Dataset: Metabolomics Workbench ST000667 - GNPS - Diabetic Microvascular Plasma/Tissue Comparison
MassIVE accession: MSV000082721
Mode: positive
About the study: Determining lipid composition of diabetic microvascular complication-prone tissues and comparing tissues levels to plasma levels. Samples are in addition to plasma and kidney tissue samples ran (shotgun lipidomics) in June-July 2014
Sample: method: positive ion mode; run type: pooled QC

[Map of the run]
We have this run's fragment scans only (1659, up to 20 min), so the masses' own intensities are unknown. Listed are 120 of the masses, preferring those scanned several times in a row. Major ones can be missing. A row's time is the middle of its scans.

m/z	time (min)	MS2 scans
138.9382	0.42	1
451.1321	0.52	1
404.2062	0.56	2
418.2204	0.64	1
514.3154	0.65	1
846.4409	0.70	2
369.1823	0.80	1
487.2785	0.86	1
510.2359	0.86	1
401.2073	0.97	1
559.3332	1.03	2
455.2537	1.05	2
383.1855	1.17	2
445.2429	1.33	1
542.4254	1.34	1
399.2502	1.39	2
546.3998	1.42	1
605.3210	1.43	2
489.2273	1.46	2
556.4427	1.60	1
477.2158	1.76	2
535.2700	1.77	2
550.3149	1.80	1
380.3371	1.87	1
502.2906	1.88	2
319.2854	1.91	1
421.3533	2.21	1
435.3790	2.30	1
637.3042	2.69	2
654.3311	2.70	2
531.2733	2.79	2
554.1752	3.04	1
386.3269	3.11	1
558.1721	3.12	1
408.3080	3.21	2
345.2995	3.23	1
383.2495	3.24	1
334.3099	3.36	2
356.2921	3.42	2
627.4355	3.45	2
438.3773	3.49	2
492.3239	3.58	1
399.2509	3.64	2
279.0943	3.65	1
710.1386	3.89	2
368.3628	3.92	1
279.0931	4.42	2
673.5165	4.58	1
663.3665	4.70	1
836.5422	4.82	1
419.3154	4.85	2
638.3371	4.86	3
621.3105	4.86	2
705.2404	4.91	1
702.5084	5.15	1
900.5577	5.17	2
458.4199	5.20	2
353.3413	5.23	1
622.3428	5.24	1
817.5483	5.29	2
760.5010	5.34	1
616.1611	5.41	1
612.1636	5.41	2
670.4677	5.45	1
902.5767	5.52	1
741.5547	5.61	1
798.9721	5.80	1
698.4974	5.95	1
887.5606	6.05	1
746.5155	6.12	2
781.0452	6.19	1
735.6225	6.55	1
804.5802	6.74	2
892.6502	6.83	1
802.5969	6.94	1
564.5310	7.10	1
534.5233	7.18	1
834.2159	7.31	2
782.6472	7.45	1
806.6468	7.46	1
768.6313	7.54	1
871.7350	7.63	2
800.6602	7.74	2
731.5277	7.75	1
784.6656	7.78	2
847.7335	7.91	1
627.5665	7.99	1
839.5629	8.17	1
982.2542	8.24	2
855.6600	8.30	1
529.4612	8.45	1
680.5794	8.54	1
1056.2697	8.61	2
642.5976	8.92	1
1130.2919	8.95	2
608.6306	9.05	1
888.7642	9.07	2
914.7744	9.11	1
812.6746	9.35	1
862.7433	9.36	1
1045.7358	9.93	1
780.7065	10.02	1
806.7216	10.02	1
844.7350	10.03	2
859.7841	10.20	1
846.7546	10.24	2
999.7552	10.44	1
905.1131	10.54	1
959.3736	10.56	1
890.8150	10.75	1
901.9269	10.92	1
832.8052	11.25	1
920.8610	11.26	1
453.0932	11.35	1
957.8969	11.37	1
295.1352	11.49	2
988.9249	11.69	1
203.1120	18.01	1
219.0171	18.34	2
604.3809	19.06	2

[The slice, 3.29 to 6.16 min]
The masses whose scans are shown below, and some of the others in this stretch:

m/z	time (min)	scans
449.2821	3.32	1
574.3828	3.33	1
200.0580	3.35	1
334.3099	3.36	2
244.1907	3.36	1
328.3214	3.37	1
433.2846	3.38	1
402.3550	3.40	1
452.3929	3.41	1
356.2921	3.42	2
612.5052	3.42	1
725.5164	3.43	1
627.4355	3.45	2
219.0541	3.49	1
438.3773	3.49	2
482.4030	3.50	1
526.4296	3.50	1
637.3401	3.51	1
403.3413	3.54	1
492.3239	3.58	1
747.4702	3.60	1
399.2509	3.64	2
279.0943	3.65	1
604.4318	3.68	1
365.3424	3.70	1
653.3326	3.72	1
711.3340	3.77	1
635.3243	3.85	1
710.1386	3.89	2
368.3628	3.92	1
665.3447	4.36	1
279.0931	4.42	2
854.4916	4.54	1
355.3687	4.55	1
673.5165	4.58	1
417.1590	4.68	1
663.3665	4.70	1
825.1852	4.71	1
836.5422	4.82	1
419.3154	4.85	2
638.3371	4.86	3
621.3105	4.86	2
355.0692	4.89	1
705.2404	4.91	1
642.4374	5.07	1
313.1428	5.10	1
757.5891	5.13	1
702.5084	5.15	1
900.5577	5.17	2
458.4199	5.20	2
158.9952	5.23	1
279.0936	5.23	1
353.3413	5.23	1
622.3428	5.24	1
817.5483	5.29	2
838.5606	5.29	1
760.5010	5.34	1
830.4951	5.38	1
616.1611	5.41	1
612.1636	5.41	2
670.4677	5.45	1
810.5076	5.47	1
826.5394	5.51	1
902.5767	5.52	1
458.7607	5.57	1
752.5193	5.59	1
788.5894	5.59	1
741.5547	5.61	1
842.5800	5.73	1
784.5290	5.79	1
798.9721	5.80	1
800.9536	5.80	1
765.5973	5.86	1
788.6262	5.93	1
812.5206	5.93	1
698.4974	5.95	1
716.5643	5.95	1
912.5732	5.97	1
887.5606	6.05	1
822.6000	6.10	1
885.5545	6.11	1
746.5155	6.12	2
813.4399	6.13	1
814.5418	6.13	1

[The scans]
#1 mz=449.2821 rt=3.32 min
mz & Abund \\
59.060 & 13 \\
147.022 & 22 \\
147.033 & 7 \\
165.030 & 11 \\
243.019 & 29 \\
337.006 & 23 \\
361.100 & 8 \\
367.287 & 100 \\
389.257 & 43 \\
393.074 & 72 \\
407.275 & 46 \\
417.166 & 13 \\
Losses from the precursor: C2H2O to 407.275. By mass alone: 59.060 C2H7N2+. No formula scored well. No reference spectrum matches.

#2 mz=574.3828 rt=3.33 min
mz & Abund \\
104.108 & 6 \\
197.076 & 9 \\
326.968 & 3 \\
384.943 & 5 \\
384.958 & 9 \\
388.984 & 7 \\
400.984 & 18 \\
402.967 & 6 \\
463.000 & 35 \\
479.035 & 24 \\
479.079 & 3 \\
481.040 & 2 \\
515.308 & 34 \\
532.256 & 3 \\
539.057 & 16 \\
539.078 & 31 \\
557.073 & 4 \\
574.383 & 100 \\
The ion is C28H58NNaO7P+.

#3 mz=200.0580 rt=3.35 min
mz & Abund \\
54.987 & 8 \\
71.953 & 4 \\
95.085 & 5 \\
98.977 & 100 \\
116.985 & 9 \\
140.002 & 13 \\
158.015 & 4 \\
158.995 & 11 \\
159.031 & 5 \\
Reads as calcium adduct ion (CaC7H14NO3+).

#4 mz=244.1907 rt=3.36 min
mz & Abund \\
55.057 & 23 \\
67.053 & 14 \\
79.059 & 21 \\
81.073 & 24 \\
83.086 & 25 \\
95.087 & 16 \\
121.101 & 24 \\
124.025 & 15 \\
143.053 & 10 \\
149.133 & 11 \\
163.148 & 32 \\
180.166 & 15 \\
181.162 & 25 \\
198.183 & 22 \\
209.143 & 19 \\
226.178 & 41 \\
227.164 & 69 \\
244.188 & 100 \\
Losses from the precursor: NH3 to 227.164. By mass alone: 83.086 C6H11+. No formula scored well. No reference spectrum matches.

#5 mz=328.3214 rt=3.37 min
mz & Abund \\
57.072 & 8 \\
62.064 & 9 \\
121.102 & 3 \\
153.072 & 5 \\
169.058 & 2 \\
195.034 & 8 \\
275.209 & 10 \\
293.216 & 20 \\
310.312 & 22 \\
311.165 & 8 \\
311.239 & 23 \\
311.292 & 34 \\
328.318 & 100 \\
Losses from the precursor: H2O to 310.312. By mass alone: 121.102 C9H13+. No formula scored well. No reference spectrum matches.

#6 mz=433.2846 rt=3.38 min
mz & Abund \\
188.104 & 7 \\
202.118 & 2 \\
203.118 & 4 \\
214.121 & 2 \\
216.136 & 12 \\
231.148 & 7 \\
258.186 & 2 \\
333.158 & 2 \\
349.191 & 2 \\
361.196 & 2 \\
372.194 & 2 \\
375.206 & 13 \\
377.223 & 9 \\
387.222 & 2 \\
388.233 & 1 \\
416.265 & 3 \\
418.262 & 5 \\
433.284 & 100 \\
Ion formula probably C28H37N2O2+. A better scan would help confirm this.

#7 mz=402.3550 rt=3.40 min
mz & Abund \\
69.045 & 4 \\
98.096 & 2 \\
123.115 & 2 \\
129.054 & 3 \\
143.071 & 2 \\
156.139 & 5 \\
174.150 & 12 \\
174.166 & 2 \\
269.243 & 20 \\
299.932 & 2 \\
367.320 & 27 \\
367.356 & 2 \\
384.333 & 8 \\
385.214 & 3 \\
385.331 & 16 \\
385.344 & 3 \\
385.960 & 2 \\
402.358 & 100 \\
Losses from the precursor: NH3 to 385.331, H2O + NH3 to 367.320. By mass alone: 174.150 C9H20NO2+, 156.139 C9H18NO+, 143.071 C7H11O3+, 98.096 C6H12N+, 69.045 C3H5N2+. No formula scored well. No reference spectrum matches.

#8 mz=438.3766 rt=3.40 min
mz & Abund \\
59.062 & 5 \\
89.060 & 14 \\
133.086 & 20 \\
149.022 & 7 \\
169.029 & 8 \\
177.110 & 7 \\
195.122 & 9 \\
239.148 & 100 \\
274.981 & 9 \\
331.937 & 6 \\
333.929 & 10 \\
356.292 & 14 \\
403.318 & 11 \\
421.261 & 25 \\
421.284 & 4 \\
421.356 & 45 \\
Ion formula probably C23H52NO6+. A better scan would help confirm this.

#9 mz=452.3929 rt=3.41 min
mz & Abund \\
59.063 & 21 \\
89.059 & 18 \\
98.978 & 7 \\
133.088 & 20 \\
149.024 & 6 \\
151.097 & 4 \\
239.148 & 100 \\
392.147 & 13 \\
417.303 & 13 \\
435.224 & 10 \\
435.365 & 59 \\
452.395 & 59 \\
Ion formula probably C24H54NO6+. The call may need more than this one scan.
Peaks: 452.395 = C24H54NO6+ (precursor); 239.148 = C10H23O6+; 151.097 = C6H15O4+

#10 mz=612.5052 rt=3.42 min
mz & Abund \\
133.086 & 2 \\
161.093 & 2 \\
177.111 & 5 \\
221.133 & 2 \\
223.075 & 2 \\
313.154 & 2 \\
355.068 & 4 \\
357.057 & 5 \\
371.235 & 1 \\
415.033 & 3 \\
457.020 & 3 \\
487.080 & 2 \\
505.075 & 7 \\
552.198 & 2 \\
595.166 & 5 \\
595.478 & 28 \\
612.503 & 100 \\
Ion C32H70NO9+, likely [M+NH4]+ of C32H66O9; structure open. A better scan would help confirm this.
Peaks: 612.503 = C32H70NO9+ (precursor); 595.478 = C32H67O9+ loss of NH3; 221.133 = C17H17+
Candidates for C32H66O9 [M+NH4]+, with the chance of each: CCCCCCCCCCCCCCCCOCCOCCOCCOCCOCCOCCOCCOCCO 0.25; something else 0.75

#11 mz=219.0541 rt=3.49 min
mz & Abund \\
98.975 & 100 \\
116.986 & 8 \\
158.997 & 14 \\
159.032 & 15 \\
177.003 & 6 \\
Reads as metal adduct ion.

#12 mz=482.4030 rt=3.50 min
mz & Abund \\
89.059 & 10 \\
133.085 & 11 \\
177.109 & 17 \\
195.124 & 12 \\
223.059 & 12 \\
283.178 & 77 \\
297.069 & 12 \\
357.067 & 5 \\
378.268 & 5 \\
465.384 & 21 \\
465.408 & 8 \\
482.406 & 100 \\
Ion C25H56NO7+, likely [M+NH4]+ of C25H52O7; structure open. A better scan would help confirm this.
Peaks: 482.406 = C25H56NO7+ (precursor); 283.178 = C12H27O7+ loss of C13H29N; 195.124 = C8H19O5+
Candidates for C25H52O7 [M+NH4]+, with the chance of each: CCCCCCCCCCCCCOCCOCCOCCOCCOCCOCCO 0.21; CCCCCCCCCCCC(C)OCCOCCOCCOCCOCCOCCO (in silico) 0.07; something else 0.72

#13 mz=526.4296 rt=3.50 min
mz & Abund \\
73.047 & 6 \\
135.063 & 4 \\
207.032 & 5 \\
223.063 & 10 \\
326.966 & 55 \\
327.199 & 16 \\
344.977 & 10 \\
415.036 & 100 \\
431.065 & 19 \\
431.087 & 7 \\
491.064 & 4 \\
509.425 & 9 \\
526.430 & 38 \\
The ion is C27H60NO8+. A better scan would help confirm this. Much of the strong signal is not assigned to this ion.

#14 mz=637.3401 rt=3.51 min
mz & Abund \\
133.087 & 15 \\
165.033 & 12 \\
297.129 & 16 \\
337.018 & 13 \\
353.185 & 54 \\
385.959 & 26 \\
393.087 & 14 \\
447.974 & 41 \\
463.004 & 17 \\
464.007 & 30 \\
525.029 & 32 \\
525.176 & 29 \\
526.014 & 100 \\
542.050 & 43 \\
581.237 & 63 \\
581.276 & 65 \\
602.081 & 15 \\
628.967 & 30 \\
By mass alone: 133.087 C6H13O3+. No formula scored well. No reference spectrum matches.

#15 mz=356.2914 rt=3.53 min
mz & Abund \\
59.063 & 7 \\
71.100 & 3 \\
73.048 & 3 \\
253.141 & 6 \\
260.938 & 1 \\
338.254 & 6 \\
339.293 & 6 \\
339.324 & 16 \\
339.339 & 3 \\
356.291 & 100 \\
The ion is C22H39NNaO+. This ion alone may not settle the call.

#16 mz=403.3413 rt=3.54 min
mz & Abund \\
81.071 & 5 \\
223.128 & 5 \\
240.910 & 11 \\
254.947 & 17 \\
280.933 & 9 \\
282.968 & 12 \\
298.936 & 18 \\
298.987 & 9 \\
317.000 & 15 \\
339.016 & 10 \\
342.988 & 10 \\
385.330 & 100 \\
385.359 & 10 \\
Ion C23H47O5+, likely [M+H]+ of C23H46O5; structure open. Class: Fatty Acyls. A better scan would help confirm this.
Peaks: 385.330 = C23H45O4+ loss of H2O
Candidates for C23H46O5 [M+H]+, with the chance of each: [3-hydroxy-2,2-bis(hydroxymethyl)propyl] octadecanoate, CCCCCCCCCCCCCCCCCC(=O)OCC(CO)(CO)CO 0.18; CC(CCC(C(=O)OCC(CO)(CO)CO)C(C)CC(C)(C)C)CC(C)(C)C 0.05; something else 0.77

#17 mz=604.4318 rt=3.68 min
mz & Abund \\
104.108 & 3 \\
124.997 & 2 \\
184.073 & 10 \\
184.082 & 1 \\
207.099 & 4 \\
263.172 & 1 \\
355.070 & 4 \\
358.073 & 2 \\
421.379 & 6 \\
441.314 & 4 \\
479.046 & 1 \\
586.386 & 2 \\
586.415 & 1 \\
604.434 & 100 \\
lysophosphatidylcholine; LPC 24:2; C32H62NO7P; [M+H]+.
Peaks: 604.434 = C32H63NO7P+ (precursor); 441.314 = C25H46O4P+ loss of C7H17NO3; 421.379 = C24H54O3P+ loss of C8H9NO4; 184.073 = C5H15NO4P+; 104.108 = C5H14NO+

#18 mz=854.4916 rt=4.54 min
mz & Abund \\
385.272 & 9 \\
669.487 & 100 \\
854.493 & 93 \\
Level 3: PS 42:11 | C48H72NO10P | [M+H]+.

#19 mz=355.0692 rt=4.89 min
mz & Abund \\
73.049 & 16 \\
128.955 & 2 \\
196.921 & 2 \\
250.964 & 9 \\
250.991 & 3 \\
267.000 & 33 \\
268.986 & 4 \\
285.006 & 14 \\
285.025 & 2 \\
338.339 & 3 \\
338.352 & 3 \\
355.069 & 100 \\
Reads as siloxane background ion.

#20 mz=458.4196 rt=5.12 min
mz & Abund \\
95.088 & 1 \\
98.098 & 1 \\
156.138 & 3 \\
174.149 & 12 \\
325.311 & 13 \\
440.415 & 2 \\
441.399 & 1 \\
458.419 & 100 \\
Ion C27H56NO4+, likely [M+H]+ of C27H55NO4; structure open. Class: Fatty Acyls.
Peaks: 458.419 = C27H56NO4+ (precursor); 325.311 = C21H41O2+ loss of C6H15NO2; 174.149 = C9H20NO2+; 156.138 = C9H18NO+
Candidates for C27H55NO4 [M+H]+, with the chance of each: CCCCCCCCCCCCCCCCCC(=O)OC(C)CN(CC(C)O)CC(C)O (in silico) 0.10; something else 0.90

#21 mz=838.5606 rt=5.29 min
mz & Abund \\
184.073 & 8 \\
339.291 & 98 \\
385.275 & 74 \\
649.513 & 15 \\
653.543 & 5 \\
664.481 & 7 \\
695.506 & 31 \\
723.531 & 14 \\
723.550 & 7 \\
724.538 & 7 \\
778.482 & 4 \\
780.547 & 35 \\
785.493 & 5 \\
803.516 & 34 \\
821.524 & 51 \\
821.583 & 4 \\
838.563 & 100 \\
The ion is C46H81NO10P+. Class: Glycerophospholipids.
Peaks: 838.563 = C46H81NO10P+ (precursor); 723.531 = C42H76O7P+ loss of C4H5NO3; 339.291 = C21H39O3+; 184.073 = C5H15NO4P+

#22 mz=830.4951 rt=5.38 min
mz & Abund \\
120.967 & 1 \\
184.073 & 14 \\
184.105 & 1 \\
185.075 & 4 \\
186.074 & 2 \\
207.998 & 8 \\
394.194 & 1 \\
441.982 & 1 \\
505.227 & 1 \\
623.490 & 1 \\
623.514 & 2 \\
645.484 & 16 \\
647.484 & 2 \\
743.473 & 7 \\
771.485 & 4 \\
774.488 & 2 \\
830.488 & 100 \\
[M+H]+ of PS 40:9, C46H72NO10P (rule-based lipid annotation).
Peaks: 771.485 = C44H70NO8P+•; 623.490 = C37H67O7+

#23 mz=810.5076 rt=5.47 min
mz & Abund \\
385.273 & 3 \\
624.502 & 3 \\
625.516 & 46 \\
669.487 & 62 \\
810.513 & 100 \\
[M+H]+ of PE 42:11, C47H72NO8P (rule-based lipid annotation).
Peaks: 810.513 = C47H73NO8P+ (precursor); 624.502 = C40H66NO4+ loss of C7H7O4P

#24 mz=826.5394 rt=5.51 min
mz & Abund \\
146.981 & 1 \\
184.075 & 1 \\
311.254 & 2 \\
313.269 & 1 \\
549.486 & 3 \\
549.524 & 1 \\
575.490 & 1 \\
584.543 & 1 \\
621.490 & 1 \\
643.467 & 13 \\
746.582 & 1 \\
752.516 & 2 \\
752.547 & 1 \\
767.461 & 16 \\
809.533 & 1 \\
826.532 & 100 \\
Lipid PC 38:7 (C46H78NO8P, [M+Na]+); chains and positions are not fixed.
Peaks: 826.532 = C46H78NNaO8P+ (precursor); 767.461 = C43H69NaO8P+ loss of C3H9N; 311.254 = C17H36NaO3+; 184.075 = C12H10NO+; 146.981 = C2H5NaO4P+

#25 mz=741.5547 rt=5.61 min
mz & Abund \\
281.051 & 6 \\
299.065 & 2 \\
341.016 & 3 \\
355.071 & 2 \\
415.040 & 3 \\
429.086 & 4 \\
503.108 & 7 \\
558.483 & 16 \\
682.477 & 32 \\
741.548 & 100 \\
Ion C39H79N2NaO7P+, likely [M+Na]+ of C39H79N2O7P; structure open. A better scan would help confirm this.
Peaks: 741.548 = C39H79N2NaO7P+ (precursor); 682.477 = C36H70NNaO7P+ loss of C3H9N

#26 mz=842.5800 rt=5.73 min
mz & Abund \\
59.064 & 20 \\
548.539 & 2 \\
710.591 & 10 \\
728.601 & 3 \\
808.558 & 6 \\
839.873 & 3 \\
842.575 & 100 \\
Ion formula probably C50H76N5O6+. This ion alone may not settle the call.

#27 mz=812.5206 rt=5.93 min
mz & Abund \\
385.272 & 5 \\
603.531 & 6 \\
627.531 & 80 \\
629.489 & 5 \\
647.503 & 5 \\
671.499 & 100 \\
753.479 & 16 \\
Fragments are those of a phosphatidylethanolamine. Mass fits PE 42:10, C47H74NO8P, as [M+H]+.
Peaks: 385.272 = C18H42O6P+

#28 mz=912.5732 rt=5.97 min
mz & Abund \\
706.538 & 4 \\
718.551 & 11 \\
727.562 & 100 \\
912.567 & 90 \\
Lipid: PS 46:10 (C52H82NO10P, [M+H]+).

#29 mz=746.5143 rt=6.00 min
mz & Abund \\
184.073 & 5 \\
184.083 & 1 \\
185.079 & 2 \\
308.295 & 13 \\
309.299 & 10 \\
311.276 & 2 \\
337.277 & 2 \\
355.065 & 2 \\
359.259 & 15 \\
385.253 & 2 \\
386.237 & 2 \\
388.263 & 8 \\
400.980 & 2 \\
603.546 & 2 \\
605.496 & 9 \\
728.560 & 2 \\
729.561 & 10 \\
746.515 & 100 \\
Ion formula probably C43H73NO7P+. A better scan would help confirm this.
Peaks: 746.515 = C43H73NO7P+ (precursor); 605.496 = C41H65O3+ loss of C2H8NO4P; 359.259 = C23H35O3+; 311.276 = C23H35+; 308.295 = C20H38NO+; 184.073 = C5H15NO4P+

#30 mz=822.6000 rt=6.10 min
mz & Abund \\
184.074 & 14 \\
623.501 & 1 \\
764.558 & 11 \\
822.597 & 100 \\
The ion is best explained as C47H85NO8P+.
Peaks: 822.597 = C47H85NO8P+ (precursor); 764.558 = C44H79NO7P+ loss of C3H6O; 623.501 = C34H72O7P+ loss of C13H13NO; 184.074 = C5H15NO4P+

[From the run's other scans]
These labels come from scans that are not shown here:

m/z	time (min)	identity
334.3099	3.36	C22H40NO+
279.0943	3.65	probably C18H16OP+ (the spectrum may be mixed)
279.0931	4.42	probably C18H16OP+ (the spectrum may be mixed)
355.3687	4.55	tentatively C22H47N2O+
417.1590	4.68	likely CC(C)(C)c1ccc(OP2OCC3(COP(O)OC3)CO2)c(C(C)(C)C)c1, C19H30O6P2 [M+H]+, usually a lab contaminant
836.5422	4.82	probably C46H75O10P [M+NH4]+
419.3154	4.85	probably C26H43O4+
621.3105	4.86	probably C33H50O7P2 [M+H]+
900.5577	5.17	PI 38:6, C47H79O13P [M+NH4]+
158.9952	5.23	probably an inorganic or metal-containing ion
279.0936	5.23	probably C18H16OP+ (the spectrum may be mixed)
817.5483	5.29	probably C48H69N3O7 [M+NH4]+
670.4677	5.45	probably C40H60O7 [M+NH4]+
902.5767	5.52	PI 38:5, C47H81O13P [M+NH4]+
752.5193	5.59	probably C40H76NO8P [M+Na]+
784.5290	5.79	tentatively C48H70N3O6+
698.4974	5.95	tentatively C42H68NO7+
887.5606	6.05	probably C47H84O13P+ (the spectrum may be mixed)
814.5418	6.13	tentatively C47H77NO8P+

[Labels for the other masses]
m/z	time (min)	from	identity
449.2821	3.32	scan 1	unassigned
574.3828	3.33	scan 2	probably C28H58NNaO7P+
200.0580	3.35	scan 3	probably a calcium adduct ion
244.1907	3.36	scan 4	unassigned
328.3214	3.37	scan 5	unassigned
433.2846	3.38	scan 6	tentatively C28H37N2O2+
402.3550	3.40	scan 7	unassigned
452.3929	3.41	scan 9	tentatively C24H54NO6+
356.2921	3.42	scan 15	probably C22H39NNaO+
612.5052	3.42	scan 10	probably C32H66O9 [M+NH4]+
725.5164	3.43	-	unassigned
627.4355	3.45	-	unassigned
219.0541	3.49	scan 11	probably a metal adduct ion
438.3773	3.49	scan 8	tentatively C23H52NO6+
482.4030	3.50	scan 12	probably C25H52O7 [M+NH4]+
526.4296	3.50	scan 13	probably C27H60NO8+ (the spectrum may be mixed)
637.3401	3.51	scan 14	unassigned
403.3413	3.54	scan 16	probably C23H46O5 [M+H]+
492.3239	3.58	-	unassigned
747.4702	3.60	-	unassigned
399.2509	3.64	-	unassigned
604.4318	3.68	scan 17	LPC 24:2, C32H62NO7P [M+H]+
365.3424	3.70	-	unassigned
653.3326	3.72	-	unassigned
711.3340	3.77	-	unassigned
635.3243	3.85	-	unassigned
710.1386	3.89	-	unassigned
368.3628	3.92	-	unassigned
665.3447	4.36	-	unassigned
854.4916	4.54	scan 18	PS 42:11, C48H72NO10P [M+H]+
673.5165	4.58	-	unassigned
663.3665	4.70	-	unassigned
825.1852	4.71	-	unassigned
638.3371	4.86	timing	probably [M+NH4]+ of the molecule that gives 621.3105 (C33H50O7P2)
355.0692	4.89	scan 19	probably a siloxane background ion
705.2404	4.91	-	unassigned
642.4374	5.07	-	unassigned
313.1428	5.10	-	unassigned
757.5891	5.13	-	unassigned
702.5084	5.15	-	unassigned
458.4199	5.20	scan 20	probably C27H55NO4 [M+H]+
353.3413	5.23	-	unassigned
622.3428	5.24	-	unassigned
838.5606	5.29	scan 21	C46H81NO10P+
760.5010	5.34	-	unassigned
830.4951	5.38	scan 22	PS 40:9, C46H72NO10P [M+H]+
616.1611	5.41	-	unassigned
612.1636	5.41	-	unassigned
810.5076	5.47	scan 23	PE 42:11, C47H72NO8P [M+H]+
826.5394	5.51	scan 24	PC 38:7, C46H78NO8P [M+Na]+
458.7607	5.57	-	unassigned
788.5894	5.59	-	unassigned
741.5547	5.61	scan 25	probably C39H79N2O7P [M+Na]+
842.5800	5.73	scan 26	tentatively C50H76N5O6+
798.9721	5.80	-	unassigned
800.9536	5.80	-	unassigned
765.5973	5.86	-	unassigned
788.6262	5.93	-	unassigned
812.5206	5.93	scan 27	PE 42:10, C47H74NO8P [M+H]+
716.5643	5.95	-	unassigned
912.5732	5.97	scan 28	PS 46:10, C52H82NO10P [M+H]+
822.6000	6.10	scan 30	C47H85NO8P+
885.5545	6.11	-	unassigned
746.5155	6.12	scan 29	tentatively C43H73NO7P+
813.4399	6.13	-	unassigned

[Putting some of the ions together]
- At 4.86 min, 2 masses probably come from one molecule, C33H50O7P2: 621.3105 [M+H]+ and 638.3371 [M+NH4]+.